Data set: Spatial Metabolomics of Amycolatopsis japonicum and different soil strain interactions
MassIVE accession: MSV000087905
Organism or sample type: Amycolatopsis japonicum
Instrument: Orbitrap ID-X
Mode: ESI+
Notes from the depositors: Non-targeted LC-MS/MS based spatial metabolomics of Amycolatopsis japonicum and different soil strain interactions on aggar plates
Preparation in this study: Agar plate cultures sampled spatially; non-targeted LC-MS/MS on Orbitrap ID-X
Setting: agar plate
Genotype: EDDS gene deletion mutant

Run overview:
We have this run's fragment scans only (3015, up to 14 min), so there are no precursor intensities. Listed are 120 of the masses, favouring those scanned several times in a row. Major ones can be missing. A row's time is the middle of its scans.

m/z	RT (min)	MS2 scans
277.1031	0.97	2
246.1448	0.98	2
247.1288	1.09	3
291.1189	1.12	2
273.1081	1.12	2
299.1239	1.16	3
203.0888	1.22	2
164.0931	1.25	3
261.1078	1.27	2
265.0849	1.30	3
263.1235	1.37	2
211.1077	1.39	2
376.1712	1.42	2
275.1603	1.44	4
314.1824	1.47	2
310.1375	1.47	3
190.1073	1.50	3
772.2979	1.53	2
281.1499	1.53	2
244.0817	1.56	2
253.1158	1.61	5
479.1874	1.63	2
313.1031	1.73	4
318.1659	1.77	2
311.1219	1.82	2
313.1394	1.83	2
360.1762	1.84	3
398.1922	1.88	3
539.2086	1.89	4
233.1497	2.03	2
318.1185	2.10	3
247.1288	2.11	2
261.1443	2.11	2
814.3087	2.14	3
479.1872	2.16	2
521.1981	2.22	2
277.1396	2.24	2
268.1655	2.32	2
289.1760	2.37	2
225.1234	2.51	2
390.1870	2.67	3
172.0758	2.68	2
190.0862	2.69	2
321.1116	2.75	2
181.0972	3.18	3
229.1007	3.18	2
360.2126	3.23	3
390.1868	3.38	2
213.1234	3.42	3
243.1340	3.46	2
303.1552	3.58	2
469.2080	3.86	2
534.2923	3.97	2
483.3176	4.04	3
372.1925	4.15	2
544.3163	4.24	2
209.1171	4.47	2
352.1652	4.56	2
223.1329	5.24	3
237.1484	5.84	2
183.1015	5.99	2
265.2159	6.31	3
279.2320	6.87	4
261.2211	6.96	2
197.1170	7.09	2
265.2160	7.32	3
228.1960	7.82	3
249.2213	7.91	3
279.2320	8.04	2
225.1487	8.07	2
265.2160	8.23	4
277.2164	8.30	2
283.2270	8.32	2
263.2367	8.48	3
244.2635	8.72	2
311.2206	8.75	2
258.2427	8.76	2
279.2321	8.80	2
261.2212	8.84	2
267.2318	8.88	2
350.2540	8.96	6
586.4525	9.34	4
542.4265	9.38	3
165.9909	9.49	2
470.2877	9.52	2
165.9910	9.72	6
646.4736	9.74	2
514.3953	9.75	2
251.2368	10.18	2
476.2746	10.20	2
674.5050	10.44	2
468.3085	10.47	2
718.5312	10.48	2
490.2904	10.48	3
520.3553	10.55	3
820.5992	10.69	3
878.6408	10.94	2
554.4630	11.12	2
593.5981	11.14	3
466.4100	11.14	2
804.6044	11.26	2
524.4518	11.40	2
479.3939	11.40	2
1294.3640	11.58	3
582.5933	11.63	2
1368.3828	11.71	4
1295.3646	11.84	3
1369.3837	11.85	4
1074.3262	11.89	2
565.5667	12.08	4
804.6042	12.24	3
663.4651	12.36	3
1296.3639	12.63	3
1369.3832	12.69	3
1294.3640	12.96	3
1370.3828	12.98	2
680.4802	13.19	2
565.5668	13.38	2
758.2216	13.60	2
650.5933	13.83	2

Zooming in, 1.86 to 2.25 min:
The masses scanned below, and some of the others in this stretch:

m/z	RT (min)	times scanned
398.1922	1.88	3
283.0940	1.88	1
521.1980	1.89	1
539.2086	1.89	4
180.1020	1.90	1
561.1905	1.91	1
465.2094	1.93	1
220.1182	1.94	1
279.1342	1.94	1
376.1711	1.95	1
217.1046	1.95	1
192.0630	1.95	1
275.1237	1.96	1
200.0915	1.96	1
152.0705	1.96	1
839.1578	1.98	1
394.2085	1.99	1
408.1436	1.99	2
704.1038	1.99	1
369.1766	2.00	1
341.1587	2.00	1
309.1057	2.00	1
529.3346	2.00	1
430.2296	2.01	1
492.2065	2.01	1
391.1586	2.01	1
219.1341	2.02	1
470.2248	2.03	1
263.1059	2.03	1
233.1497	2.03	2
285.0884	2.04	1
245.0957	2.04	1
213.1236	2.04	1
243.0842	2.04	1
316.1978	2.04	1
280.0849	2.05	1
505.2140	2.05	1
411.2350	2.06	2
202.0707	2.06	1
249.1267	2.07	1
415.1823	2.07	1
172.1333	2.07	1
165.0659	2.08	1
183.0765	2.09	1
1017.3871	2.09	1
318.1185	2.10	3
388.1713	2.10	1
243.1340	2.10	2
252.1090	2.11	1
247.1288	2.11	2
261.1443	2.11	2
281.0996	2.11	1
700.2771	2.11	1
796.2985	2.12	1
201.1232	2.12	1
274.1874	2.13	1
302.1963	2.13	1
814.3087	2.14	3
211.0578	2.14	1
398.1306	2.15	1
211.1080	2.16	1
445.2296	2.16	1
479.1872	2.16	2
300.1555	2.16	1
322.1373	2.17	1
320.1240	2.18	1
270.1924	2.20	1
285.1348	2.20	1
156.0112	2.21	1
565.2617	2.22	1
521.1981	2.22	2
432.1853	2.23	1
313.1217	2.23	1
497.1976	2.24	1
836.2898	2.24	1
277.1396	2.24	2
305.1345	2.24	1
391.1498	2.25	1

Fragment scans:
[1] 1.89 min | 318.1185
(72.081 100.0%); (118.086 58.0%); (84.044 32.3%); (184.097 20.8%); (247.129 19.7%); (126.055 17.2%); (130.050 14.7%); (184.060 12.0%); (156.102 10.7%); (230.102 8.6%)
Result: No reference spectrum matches. Ranked ion formulas (unconfirmed): C13H20NO8+, score 0.84. Under C13H20NO8+: fragment formulas: 230.102 C10H16NO5+, 184.097 C9H14NO3+, 184.060 C8H10NO4+, 156.102 C8H14NO2+.

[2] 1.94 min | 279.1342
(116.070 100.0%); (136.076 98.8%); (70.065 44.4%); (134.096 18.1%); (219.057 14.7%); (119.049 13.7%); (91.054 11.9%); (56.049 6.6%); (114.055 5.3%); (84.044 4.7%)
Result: [M+H]+ of tyrosyl-proline (C14H18N2O4); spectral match. NC(Cc1ccc(O)cc1)C(=O)N1CCCC1C(=O)O. (Carboxylic acids and derivatives).
Assigned peaks: m/z 136.076 C8H10NO+ tyrosine immonium; m/z 119.049 C8H7O+ loss of C6H12N2O3; m/z 116.070 C5H10NO2+ (*N1CCCC1C(=O)O); m/z 114.055 C5H8NO2+ (*N1CCCC1C(=O)O); m/z 91.054 C7H7+ benzyl/tropylium; m/z 70.065 C4H8N+ pyrrolinium (proline/pyrrolidine immonium)

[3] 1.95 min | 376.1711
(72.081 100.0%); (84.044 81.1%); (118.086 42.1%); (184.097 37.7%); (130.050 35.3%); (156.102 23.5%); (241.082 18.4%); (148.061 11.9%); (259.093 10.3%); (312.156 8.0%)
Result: C15H26N3O8+; most likely C15H25N3O8 as [M+H]+. No structure assigned. Class: Carboxylic acids and derivatives.
Ranked candidates for C15H25N3O8 [M+H]+: Glu-Glu-Val, CC(C)C(NC(=O)C(CCC(=O)O)NC(=O)C(N)CCC(=O)O)C(=O)O (6%); CC(C)C(NC(=O)CCC(N)C(=O)NC(CCC(=O)O)C(=O)O)C(=O)O (in silico) (5%); none of these (89%)
Assigned peaks: m/z 259.093 C10H15N2O6+ loss of C5H11NO2; m/z 241.082 C10H13N2O5+ loss of C5H13NO3; m/z 184.097 C9H14NO3+ loss of C6H12N2O5; m/z 156.102 C8H14NO2+; m/z 148.061 C5H10NO4+; m/z 130.050 C5H8NO3+; m/z 118.086 C5H12NO2+; m/z 84.044 C4H6NO+; m/z 72.081 C4H10N+

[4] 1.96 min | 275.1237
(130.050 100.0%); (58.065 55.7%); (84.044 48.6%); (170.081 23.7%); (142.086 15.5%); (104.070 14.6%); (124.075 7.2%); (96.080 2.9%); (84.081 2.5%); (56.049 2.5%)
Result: C11H19N2O6+; most likely C11H18N2O6 as [M+H]+. No structure assigned. Class: Carboxylic acids and derivatives.
Ranked candidates for C11H18N2O6 [M+H]+: CCC(NC(=O)CCC(NC(C)=O)C(=O)O)C(=O)O (in silico) (22%); none of these (78%)
Assigned peaks: m/z 170.081 C8H12NO3+ loss of C3H7NO3; m/z 142.086 C7H12NO2+ loss of C4H7NO4; m/z 130.050 C5H8NO3+ loss of C6H11NO3; m/z 124.075 C7H10NO+ loss of C4H9NO5; m/z 104.070 C4H10NO2+ loss of C7H9NO4; m/z 84.044 C4H6NO+ loss of C7H13NO5; m/z 58.065 C3H8N+

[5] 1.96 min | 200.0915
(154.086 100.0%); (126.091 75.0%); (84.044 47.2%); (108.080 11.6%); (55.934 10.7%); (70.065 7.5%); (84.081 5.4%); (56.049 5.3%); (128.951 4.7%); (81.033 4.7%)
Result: Ion formula C9H14NO4+; adduct and structure open. Class: Carboxylic acids and derivatives.
Assigned peaks: m/z 154.086 C8H12NO2+ loss of CH2O2; m/z 126.091 C7H12NO+ loss of C2H2O3; m/z 108.080 C7H10N+ loss of C2H4O4; m/z 84.081 C5H10N+ loss of C4H4O4; m/z 84.044 C4H6NO+ loss of C5H8O3; m/z 81.033 C5H5O+ loss of C4H9NO3; m/z 70.065 C4H8N+ loss of C5H6O4; m/z 56.049 C3H6N+ loss of C6H8O4

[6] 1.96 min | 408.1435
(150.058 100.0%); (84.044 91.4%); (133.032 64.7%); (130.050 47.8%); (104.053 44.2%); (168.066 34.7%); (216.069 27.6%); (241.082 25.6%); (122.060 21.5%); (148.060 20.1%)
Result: C15H26N3O8S+; most likely C15H25N3O8S as [M+H]+. No structure assigned. Class: Carboxylic acids and derivatives.
Ranked candidates for C15H25N3O8S [M+H]+: gamma-Glutamyl-gamma-glutamyl-methionine, CSCCC(NC(=O)CCC(NC(=O)CCC(N)C(=O)O)C(=O)O)C(=O)O (23%); CSCCC(NC(=O)CCC(N)C(=O)NC(CCC(=O)O)C(=O)O)C(=O)O (in silico) (3%); none of these (74%)
Assigned peaks: m/z 241.082 C10H13N2O5+ loss of C5H13NO3S; m/z 216.069 C9H14NO3S+ loss of C6H12N2O5; m/z 168.066 C8H10NO3+; m/z 150.058 C5H12NO2S+; m/z 148.060 C5H10NO4+; m/z 133.032 C5H9O2S+; m/z 130.050 C5H8NO3+; m/z 122.060 C7H8NO+; m/z 104.053 C4H10NS+; m/z 84.044 C4H6NO+

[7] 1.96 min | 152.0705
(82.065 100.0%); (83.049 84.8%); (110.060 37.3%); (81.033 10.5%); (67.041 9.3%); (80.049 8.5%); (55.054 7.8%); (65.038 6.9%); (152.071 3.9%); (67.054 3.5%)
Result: Ion formula C8H10NO2+; adduct and structure open. Class: Furans.
Assigned peaks: m/z 152.071 C8H10NO2+ (precursor); m/z 110.060 C6H8NO+ loss of C2H2O; m/z 83.049 C5H7O+ loss of C3H3NO; m/z 82.065 C5H8N+ loss of C3H2O2; m/z 81.033 C5H5O+ loss of C3H5NO; m/z 80.049 C5H6N+ loss of C3H4O2; m/z 65.038 C5H5+ loss of C3H5NO2; m/z 55.054 C4H7+ loss of C4H3NO2

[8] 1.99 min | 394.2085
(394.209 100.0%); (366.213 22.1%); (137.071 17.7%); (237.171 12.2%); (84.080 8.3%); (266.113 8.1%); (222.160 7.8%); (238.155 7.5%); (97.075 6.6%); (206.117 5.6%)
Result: Ion formula C18H28N5O5+; adduct and structure open. This ion alone may not settle the call.
Assigned peaks: m/z 394.209 C18H28N5O5+ (precursor); m/z 366.213 C17H28N5O4+ loss of CO; m/z 266.113 C12H16N3O4+ loss of C6H12N2O; m/z 238.155 C12H20N3O2+ loss of C6H8N2O3; m/z 237.171 C12H21N4O+ loss of C6H7NO4; m/z 222.160 C12H20N3O+ loss of C6H8N2O4; m/z 206.117 C12H16NO2+ loss of C6H12N4O3; m/z 137.071 C7H9N2O+; m/z 97.075 C5H9N2+; m/z 84.080 C5H10N+

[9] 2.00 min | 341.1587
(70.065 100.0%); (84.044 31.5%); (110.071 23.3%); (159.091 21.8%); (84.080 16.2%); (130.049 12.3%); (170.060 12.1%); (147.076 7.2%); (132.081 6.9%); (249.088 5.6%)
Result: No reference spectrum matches. Ranked ion formulas (unconfirmed): C11H26N4O6P+, score 0.62. The first would be C11H25N4O6P as [M+H]+. Under C11H26N4O6P+: assigned product ions: 159.091 C10H11N2+, 147.076 C5H11N2O3+, 132.081 C9H10N+, 130.049 C5H8NO3+, 110.071 C5H8N3+, 84.080 C5H10N+, 84.044 C4H6NO+, 70.065 C4H8N+.

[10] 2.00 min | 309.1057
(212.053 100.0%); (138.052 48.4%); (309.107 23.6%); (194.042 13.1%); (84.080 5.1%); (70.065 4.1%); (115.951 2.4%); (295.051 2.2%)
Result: C12H18N2NaO6+; most likely C12H18N2O6 as [M+Na]+. No structure assigned. Class: Carboxylic acids and derivatives.
Ranked candidates for C12H18N2O6 [M+Na]+: CC(=O)NC(CCC(=O)O)C(=O)N1CCCC1C(=O)O (in silico) (21%); none of these (79%)
Assigned peaks: m/z 309.107 C12H18N2NaO6+ (precursor); m/z 212.053 C7H11NNaO5+ loss of C5H7NO; m/z 194.042 C7H9NNaO4+ loss of C5H9NO2; m/z 138.052 C5H9NNaO2+ loss of C7H9NO4; m/z 84.080 C5H10N+; m/z 70.065 C4H8N+

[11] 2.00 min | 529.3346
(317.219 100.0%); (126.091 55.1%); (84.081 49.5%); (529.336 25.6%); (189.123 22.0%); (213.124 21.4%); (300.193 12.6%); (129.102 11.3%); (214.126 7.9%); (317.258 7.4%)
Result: C24H45N6O7+; most likely C24H44N6O7 as [M+H]+. No structure assigned. Class: Carboxylic acids and derivatives.
Assigned peaks: m/z 529.336 C24H45N6O7+ (precursor); m/z 317.258 C20H33N2O+; m/z 317.219 C14H29N4O4+; m/z 213.124 C10H17N2O3+; m/z 189.123 C8H17N2O3+; m/z 129.102 C6H13N2O+; m/z 126.091 C7H12NO+; m/z 84.081 C5H10N+

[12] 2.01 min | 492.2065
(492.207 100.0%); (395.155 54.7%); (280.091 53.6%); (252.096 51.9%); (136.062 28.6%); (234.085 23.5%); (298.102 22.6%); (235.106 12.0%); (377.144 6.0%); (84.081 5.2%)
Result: C20H31N5NaO8+; most likely C20H31N5O8 as [M+Na]+. No structure assigned. Class: Polypeptides.
Ranked candidates for C20H31N5O8 [M+Na]+: CC(=O)NC(CO)C(=O)NC(CCC(N)=O)C(=O)N1CCCC1C(=O)N1CCCC1C(=O)O (in silico) (16%); none of these (84%)
Assigned peaks: m/z 492.207 C20H31N5NaO8+ (precursor); m/z 395.155 C17H23N4O7+ loss of C3H8NNaO; m/z 280.091 C10H15N3NaO5+; m/z 252.096 C9H15N3NaO4+; m/z 234.085 C9H13N3NaO3+; m/z 136.062 C5H6N5+; m/z 84.081 C5H10N+

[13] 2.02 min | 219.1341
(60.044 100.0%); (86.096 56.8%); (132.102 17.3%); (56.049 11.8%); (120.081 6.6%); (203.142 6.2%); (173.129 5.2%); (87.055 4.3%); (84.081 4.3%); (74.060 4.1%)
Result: Level 3: C9H18N2O4 | [M+H]+ | Serylleucine or isomer | C(=O)(NC(CC(C)C)C(=O)O)C(N)CO. (Organic acids and derivatives > Carboxylic acids and derivatives).
Assigned peaks: m/z 173.129 C8H17N2O2+ loss of CH2O2; m/z 132.102 C6H14NO2+ loss of C3H5NO2; m/z 120.081 C8H10N+; m/z 87.055 C3H7N2O+ loss of C6H12O3; m/z 86.096 C5H12N+ loss of C4H7NO4; m/z 84.081 C5H10N+ loss of C4H9NO4; m/z 74.060 C3H8NO+ loss of C6H11NO3; m/z 60.044 C2H6NO+ loss of C7H13NO3

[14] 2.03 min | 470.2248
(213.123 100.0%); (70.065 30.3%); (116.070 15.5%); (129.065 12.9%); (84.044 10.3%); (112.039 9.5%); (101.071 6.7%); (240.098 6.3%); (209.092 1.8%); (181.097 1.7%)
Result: Appears at about the same time as scan 12, and together they fit one molecule, C20H31N5O8, as [M+Na]+ there and [M+H]+ here. So this ion is probably C20H32N5O8+.
Assigned peaks: m/z 240.098 C10H14N3O4+; m/z 213.123 C10H17N2O3+; m/z 129.065 C5H9N2O2+; m/z 116.070 C5H10NO2+; m/z 112.039 C5H6NO2+; m/z 101.071 C4H9N2O+; m/z 84.044 C4H6NO+; m/z 70.065 C4H8N+

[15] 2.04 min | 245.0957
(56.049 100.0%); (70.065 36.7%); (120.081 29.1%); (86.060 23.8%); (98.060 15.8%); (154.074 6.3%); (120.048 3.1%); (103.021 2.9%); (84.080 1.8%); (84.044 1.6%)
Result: Ion formula C10H17N2O3S+; adduct and structure open.
Ranked candidates for C10H16N2O3S [M+H]+: Cyclo(L-Pro-OMet), C[S+]([O-])CCC1NC(=O)C2CCCN2C1=O (20%); CSCCC1NC(=O)C2CC(O)CN2C1=O (4%); none of these (76%)
Assigned peaks: m/z 120.081 C8H10N+ loss of C2H7NO3S; m/z 98.060 C5H8NO+ loss of C5H9NO2S; m/z 86.060 C4H8NO+ loss of C6H9NO2S; m/z 70.065 C4H8N+ loss of C6H9NO3S; m/z 56.049 C3H6N+ loss of C7H11NO3S

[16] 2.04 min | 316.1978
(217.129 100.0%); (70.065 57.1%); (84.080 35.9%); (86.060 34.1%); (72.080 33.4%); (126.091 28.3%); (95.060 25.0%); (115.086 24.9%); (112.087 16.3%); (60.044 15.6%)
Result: C13H26N5O4+; most likely C13H25N5O4 as [M+H]+. No structure assigned. Class: Carboxylic acids and derivatives.
Ranked candidates for C13H25N5O4 [M+H]+: CC(=O)NC(CCCN=C(N)N)C(=O)NC(C(=O)O)C(C)C (20%); none of these (80%)
Assigned peaks: m/z 217.129 C8H17N4O3+ loss of C5H9NO; m/z 126.091 C7H12NO+ loss of C6H14N4O3; m/z 115.086 C5H11N2O+; m/z 112.087 C5H10N3+; m/z 95.060 C5H7N2+; m/z 86.060 C4H8NO+; m/z 84.080 C5H10N+; m/z 72.080 C4H10N+; m/z 70.065 C4H8N+; m/z 60.044 C2H6NO+

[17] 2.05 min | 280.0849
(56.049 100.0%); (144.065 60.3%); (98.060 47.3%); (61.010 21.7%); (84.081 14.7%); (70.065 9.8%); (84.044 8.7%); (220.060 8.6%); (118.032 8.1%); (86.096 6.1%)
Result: C10H18NO6S+; most likely C10H17NO6S as [M+H]+. No structure assigned. Class: Carboxylic acids and derivatives.
Assigned peaks: m/z 144.065 C6H10NO3+ loss of C4H8O3S; m/z 118.032 C4H8NOS+ loss of C6H10O5; m/z 98.060 C5H8NO+ loss of C5H10O5S; m/z 86.096 C5H12N+ loss of C5H6O6S; m/z 84.081 C5H10N+ loss of C5H8O6S; m/z 84.044 C4H6NO+ loss of C6H12O5S; m/z 70.065 C4H8N+; m/z 61.010 C2H5S+; m/z 56.049 C3H6N+

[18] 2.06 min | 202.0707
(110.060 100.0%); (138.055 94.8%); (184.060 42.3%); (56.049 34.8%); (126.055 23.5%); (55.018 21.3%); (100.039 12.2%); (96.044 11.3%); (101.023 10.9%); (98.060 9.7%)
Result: Ion formula C8H12NO5+; adduct and structure open. Class: Carboxylic acids and derivatives.
Assigned peaks: m/z 184.060 C8H10NO4+ loss of H2O; m/z 138.055 C7H8NO2+ loss of CH2O2 + H2O; m/z 126.055 C6H8NO2+ loss of C2H4O3; m/z 110.060 C6H8NO+ loss of C2H4O4; m/z 101.023 C4H5O3+ loss of C4H7NO2; m/z 100.039 C4H6NO2+ loss of C4H6O3; m/z 98.060 C5H8NO+ loss of C3H4O4; m/z 96.044 C5H6NO+ loss of C3H6O4; m/z 56.049 C3H6N+ loss of C5H6O5; m/z 55.018 C3H3O+ loss of C5H9NO4

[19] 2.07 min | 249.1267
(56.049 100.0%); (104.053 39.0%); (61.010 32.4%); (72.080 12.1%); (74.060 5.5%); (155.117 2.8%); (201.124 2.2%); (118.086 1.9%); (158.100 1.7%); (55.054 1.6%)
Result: Level 3: C10H20N2O3S | [M+H]+ | met-val or isomer | CSCCC(N)C(=O)NC(C(=O)O)C(C)C. Belongs to Organic acids and derivatives / Carboxylic acids and derivatives.
Assigned peaks: m/z 201.124 C9H17N2O3+ loss of CH4S; m/z 158.100 C8H16NS+ loss of C2H5NO3; m/z 155.117 C8H15N2O+ loss of C2H6O2S; m/z 118.086 C5H12NO2+ loss of C5H9NOS; m/z 104.053 C4H10NS+ loss of C6H11NO3; m/z 74.060 C3H8NO+ loss of C7H13NO2S; m/z 72.080 C4H10N+ loss of C6H11NO3S; m/z 61.010 C2H5S+ loss of C8H16N2O3; m/z 56.049 C3H6N+ loss of C7H15NO3S; m/z 55.054 C4H7+ loss of C6H14N2O3S

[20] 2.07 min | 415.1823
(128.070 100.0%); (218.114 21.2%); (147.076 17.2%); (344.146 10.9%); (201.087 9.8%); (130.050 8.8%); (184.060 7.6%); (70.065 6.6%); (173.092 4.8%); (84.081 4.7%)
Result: Ion formula probably C17H27N4O8+.
Assigned peaks: m/z 218.114 C8H16N3O4+ loss of C9H11NO4; m/z 201.087 C8H13N2O4+; m/z 184.060 C8H10NO4+; m/z 173.092 C7H13N2O3+; m/z 147.076 C5H11N2O3+; m/z 130.050 C5H8NO3+; m/z 128.070 C6H10NO2+; m/z 84.081 C5H10N+; m/z 70.065 C4H8N+

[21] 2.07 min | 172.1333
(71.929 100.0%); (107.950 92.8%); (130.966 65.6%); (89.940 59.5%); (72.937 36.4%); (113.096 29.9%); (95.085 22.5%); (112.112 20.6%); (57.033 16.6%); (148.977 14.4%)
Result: Ion formula probably C9H18NO2+. The call may need more than this one scan. Much of the strong signal is not assigned to this ion.

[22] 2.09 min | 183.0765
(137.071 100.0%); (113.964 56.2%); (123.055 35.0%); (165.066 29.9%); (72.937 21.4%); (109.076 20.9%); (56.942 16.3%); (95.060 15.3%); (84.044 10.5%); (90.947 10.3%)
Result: Ion formula C8H11N2O3+; adduct and structure open.
Assigned peaks: m/z 165.066 C8H9N2O2+ loss of H2O; m/z 137.071 C7H9N2O+ loss of CH2O2; m/z 123.055 C6H7N2O+ loss of C2H4O2; m/z 109.076 C6H9N2+ loss of C2H2O3; m/z 95.060 C5H7N2+ loss of C3H4O3; m/z 84.044 C4H6NO+ loss of C4H5NO2

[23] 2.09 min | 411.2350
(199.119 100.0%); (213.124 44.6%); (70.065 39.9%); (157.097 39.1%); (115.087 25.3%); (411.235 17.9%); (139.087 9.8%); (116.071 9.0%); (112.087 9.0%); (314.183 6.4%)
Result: C18H31N6O5+; most likely C18H30N6O5 as [M+H]+. No structure assigned. Class: Polypeptides.
Ranked candidates for C18H30N6O5 [M+H]+: CC(=O)NC(CCCNC(=N)N)C(=O)N1CCCC1C(=O)N1CCCC1C(=O)O (in silico) (16%); none of these (84%)
Assigned peaks: m/z 411.235 C18H31N6O5+ (precursor); m/z 213.124 C10H17N2O3+ loss of C8H14N4O2; m/z 199.119 C8H15N4O2+; m/z 157.097 C7H13N2O2+; m/z 139.087 C7H11N2O+; m/z 116.071 C5H10NO2+; m/z 115.087 C5H11N2O+; m/z 112.087 C5H10N3+; m/z 70.065 C4H8N+

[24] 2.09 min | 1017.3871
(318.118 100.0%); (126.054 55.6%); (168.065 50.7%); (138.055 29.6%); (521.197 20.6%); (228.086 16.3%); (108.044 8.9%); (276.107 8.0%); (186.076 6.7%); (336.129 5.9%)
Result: Ion formula probably C40H65N4O26+. Class: Organooxygen compounds.
Assigned peaks: m/z 336.129 C13H22NO9+; m/z 318.118 C13H20NO8+; m/z 276.107 C11H18NO7+; m/z 228.086 C10H14NO5+; m/z 186.076 C8H12NO4+; m/z 168.065 C8H10NO3+; m/z 138.055 C7H8NO2+; m/z 126.054 C6H8NO2+; m/z 108.044 C6H6NO+

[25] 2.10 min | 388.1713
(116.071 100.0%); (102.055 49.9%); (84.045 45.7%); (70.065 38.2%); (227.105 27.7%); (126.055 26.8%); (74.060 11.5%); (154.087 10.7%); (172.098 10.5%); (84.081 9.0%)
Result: C16H26N3O8+; most likely C16H25N3O8 as [M+H]+. No structure assigned.
Assigned peaks: m/z 227.105 C13H13N3O+•; m/z 126.055 C6H8NO2+; m/z 116.071 C5H10NO2+; m/z 102.055 C4H8NO2+; m/z 84.081 C5H10N+; m/z 84.045 C4H6NO+; m/z 74.060 C3H8NO+; m/z 70.065 C4H8N+

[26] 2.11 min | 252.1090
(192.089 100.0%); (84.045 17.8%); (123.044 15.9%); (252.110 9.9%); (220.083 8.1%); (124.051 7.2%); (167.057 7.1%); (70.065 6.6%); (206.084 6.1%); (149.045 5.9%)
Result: C10H14N5O3+; most likely C10H13N5O3 as [M+H]+. No structure assigned.

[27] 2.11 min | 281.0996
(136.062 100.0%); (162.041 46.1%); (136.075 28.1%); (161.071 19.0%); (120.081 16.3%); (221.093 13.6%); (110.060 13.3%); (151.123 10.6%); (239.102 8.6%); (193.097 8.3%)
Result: [M+H]+ of C10H12N6O4, probably 3-hydroxy-2-(7H-purin-6-ylcarbamoylamino)butanoic acid, CC(O)C(NC(=O)Nc1ncnc2nc[nH]c12)C(=O)O.
Ranked candidates for C10H12N6O4 [M+H]+: 3-hydroxy-2-(7H-purin-6-ylcarbamoylamino)butanoic acid, CC(O)C(NC(=O)Nc1ncnc2nc[nH]c12)C(=O)O (73%); CC(O)C(NC(=O)Nc1ncnc2[nH]ncc12)C(=O)O (4%); none of these (23%)
Assigned peaks: m/z 162.041 C6H4N5O+ (*C(=O)Nc1ncnc2nc[nH]c12); m/z 136.062 C5H6N5+ protonated adenine; m/z 110.060 C6H8NO+ loss of C4H5N5O3

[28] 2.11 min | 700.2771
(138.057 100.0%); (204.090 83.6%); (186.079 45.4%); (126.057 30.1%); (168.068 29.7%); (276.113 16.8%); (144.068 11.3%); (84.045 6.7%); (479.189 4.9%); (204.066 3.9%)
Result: Ion formula C27H46N3O18+; adduct and structure open. Class: Organooxygen compounds.
Assigned peaks: m/z 479.189 C24H31O10+; m/z 276.113 C17H14N3O+; m/z 204.090 C11H12N2O2+•; m/z 186.079 C11H10N2O+•; m/z 168.068 C11H8N2+•; m/z 144.068 C9H8N2+•

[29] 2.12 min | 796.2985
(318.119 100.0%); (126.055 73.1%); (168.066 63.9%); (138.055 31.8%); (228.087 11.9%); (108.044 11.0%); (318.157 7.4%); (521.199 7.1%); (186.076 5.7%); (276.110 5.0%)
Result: Ion formula probably C32H50N3O20+. This ion alone may not settle the call.
Assigned peaks: m/z 228.087 C10H14NO5+; m/z 186.076 C8H12NO4+; m/z 168.066 C8H10NO3+; m/z 138.055 C7H8NO2+; m/z 126.055 C6H8NO2+; m/z 108.044 C6H6NO+

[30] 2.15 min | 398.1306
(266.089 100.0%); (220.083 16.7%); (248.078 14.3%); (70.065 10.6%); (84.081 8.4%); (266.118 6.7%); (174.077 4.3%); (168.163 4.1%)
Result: C15H20N5O8+; most likely C15H19N5O8 as [M+H]+. No structure assigned. Class: Purine nucleosides.
Ranked candidates for C15H19N5O8 [M+H]+: O=C(O)CCC(Nc1ncnc2c1ncn2C1OC(CO)C(O)C1O)C(=O)O (in silico) (16%); CC(C(=O)O)C(Nc1ncnc2c1ncn2C1OC(CO)C(O)C1O)C(=O)O (7%); none of these (77%)
Assigned peaks: m/z 266.089 C10H12N5O4+ loss of C5H8O4; m/z 248.078 C12H12N2O4+•; m/z 220.083 C9H10N5O2+ loss of C6H10O6; m/z 174.077 C8H8N5+; m/z 84.081 C5H10N+; m/z 70.065 C4H8N+

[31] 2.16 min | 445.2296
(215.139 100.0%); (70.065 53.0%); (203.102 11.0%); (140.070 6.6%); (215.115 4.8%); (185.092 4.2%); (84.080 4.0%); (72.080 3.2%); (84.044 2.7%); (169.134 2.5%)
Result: C19H33N4O8+; most likely C19H32N4O8 as [M+H]+. No structure assigned. Class: Polypeptides.
Ranked candidates for C19H32N4O8 [M+H]+: CC(C)C(NC(=O)C1CCCN1C(=O)C(CCC(=O)O)NC(=O)C(N)C(C)O)C(=O)O (in silico) (16%); none of these (84%)
Assigned peaks: m/z 215.139 C10H19N2O3+; m/z 203.102 C8H15N2O4+; m/z 185.092 C8H13N2O3+; m/z 140.070 C7H10NO2+; m/z 70.065 C4H8N+

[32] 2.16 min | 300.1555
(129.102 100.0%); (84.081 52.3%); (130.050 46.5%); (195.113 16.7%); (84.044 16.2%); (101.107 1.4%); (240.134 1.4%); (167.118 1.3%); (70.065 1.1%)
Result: Ion formula C13H22N3O5+; adduct and structure open.
Ranked candidates: CC(=O)NC(CCC(=O)NC1CCCCNC1=O)C(=O)O as [M+H]+ (in silico) (19%); CC(=O)NC(CCC(=O)O)C(=O)NC(CCCCN)C(=O)O as [M+H-H2O]+ (10%); none of these (71%)
Assigned peaks: m/z 195.113 C10H15N2O2+ loss of C3H7NO3; m/z 130.050 C5H8NO3+ loss of C8H14N2O2; m/z 129.102 C6H13N2O+ loss of C7H9NO4; m/z 84.081 C5H10N+; m/z 84.044 C4H6NO+

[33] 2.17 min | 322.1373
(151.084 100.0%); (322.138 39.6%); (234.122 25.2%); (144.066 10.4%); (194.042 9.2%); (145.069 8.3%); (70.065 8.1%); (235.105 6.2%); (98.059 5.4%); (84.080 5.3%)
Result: C13H21N3NaO5+; most likely C13H21N3O5 as [M+Na]+. No structure assigned. Class: Carboxylic acids and derivatives.
Assigned peaks: m/z 322.138 C13H21N3NaO5+ (precursor); m/z 235.105 C10H16N2NaO3+ loss of C3H5NO2; m/z 194.042 C7H9NNaO4+ loss of C6H12N2O; m/z 151.084 C6H12N2NaO+ loss of C7H9NO4; m/z 144.066 C6H10NO3+ loss of C7H11N2NaO2; m/z 98.059 C5H8NO+; m/z 84.080 C5H10N+; m/z 70.065 C4H8N+

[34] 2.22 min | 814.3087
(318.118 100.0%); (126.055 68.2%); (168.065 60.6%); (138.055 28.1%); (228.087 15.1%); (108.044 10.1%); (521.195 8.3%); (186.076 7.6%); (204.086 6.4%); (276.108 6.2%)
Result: C32H52N3O21+; most likely C32H51N3O21 as [M+H]+. No structure assigned. Class: Organooxygen compounds.
Assigned peaks: m/z 521.195 C21H33N2O13+; m/z 318.118 C13H20NO8+; m/z 276.108 C11H18NO7+; m/z 228.087 C10H14NO5+; m/z 204.086 C8H14NO5+; m/z 186.076 C8H12NO4+; m/z 168.065 C8H10NO3+; m/z 138.055 C7H8NO2+; m/z 126.055 C6H8NO2+; m/z 108.044 C6H6NO+

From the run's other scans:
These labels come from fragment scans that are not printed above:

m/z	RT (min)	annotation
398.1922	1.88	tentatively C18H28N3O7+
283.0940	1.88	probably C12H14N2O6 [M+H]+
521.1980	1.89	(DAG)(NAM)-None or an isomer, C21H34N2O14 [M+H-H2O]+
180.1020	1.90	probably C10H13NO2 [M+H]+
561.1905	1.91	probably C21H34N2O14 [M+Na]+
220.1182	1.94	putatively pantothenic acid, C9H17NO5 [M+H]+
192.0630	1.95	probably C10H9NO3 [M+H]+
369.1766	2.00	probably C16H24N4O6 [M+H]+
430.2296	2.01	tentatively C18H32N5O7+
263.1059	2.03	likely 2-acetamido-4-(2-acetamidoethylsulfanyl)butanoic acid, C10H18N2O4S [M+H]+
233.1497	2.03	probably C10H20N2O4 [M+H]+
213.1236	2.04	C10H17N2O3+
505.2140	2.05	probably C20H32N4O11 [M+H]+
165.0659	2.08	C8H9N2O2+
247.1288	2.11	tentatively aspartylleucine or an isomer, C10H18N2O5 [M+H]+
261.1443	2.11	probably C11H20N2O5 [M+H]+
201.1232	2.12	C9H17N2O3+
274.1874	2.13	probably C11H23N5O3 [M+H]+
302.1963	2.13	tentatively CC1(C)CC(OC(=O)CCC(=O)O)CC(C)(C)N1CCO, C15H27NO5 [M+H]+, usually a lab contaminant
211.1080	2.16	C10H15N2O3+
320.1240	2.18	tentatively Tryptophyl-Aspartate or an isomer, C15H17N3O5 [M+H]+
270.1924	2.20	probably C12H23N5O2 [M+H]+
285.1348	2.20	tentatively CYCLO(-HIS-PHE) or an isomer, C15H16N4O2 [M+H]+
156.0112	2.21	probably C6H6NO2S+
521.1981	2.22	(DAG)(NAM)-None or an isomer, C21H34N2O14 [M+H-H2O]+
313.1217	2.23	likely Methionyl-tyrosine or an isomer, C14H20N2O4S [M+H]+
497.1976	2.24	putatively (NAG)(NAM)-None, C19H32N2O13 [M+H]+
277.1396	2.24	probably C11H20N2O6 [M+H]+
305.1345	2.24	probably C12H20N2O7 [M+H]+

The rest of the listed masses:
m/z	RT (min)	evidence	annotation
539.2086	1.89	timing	probably [M+H]+ of the molecule that gives 521.1980 ((DAG)(NAM)-None or an isomer)
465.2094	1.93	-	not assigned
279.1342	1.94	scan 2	putatively tyrosyl-proline, C14H18N2O4 [M+H]+
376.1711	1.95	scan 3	probably C15H25N3O8 [M+H]+
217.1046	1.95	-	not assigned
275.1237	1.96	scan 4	probably C11H18N2O6 [M+H]+
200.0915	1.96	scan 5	C9H14NO4+
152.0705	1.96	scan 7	C8H10NO2+
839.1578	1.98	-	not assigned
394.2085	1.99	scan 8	probably C18H28N5O5+
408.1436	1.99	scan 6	probably C15H25N3O8S [M+H]+
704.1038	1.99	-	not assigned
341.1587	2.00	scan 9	not assigned
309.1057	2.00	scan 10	probably C12H18N2O6 [M+Na]+
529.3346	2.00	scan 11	probably C24H44N6O7 [M+H]+
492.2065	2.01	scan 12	probably C20H31N5O8 [M+Na]+
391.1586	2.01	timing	probably [M+Na]+ of the molecule that gives 369.1766 (C16H24N4O6)
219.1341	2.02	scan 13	tentatively Serylleucine or an isomer, C9H18N2O4 [M+H]+
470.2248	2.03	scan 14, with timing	probably [M+H]+ of the molecule that gives 492.2065 (C20H31N5O8)
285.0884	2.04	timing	probably [M+Na]+ of the molecule that gives 263.1059 (C10H18N2O4S)
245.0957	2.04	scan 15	C10H17N2O3S+
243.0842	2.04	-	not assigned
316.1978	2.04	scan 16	probably C13H25N5O4 [M+H]+
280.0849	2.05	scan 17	probably C10H17NO6S [M+H]+
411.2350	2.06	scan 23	probably C18H30N6O5 [M+H]+
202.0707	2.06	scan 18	C8H12NO5+
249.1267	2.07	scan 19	tentatively met-val or an isomer, C10H20N2O3S [M+H]+
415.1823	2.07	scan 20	tentatively C17H27N4O8+
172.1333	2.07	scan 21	tentatively C9H18NO2+ (the spectrum may be mixed)
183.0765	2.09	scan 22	C8H11N2O3+
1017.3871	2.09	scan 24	tentatively C40H65N4O26+
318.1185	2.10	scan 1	not assigned
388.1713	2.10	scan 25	probably C16H25N3O8 [M+H]+
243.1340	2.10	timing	probably [M+H-H2O]+ of the molecule that gives 261.1443 (C11H20N2O5)
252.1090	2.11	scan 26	probably C10H13N5O3 [M+H]+
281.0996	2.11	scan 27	likely 3-hydroxy-2-(7H-purin-6-ylcarbamoylamino)butanoic acid, C10H12N6O4 [M+H]+
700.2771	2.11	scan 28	C27H46N3O18+
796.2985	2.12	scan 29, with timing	probably [M+H-H2O]+ of the molecule that gives 814.3087 (C32H51N3O21)
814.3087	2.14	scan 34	probably C32H51N3O21 [M+H]+
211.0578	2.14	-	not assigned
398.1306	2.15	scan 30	probably C15H19N5O8 [M+H]+
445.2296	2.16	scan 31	probably C19H32N4O8 [M+H]+
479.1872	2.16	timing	probably [M+H-H2O]+ of the molecule that gives 497.1976 (putatively (NAG)(NAM)-None)
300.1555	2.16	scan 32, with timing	probably [M+H]+ of the molecule that gives 322.1373 (C13H21N3O5)
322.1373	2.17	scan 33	probably C13H21N3O5 [M+Na]+
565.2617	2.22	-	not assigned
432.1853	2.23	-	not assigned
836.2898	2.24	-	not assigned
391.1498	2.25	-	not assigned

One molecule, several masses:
- At 1.89 min, 2 masses probably come from one molecule, (DAG)(NAM)-None or an isomer (C21H34N2O14): 521.1980 [M+H-H2O]+ and 539.2086 [M+H]+.
- At 2.00 min, 2 masses probably come from one molecule, C16H24N4O6: 369.1766 [M+H]+ and 391.1586 [M+Na]+.
- At 2.01 min, 2 masses probably come from one molecule, C20H31N5O8: 492.2065 [M+Na]+ and 470.2248 [M+H]+.
- At 2.03 min, 2 masses probably come from one molecule, likely 2-acetamido-4-(2-acetamidoethylsulfanyl)butanoic acid (C10H18N2O4S): 263.1059 [M+H]+ and 285.0884 [M+Na]+.
- At 2.11 min, 2 masses probably come from one molecule, C11H20N2O5: 261.1443 [M+H]+ and 243.1340 [M+H-H2O]+.
- At 2.14 min, 2 masses probably come from one molecule, C32H51N3O21: 814.3087 [M+H]+ and 796.2985 [M+H-H2O]+.
- At 2.17 min, 2 masses probably come from one molecule, C13H21N3O5: 322.1373 [M+Na]+ and 300.1555 [M+H]+.
- At 2.24 min, 2 masses probably come from one molecule, putatively (NAG)(NAM)-None (C19H32N2O13): 497.1976 [M+H]+ and 479.1872 [M+H-H2O]+.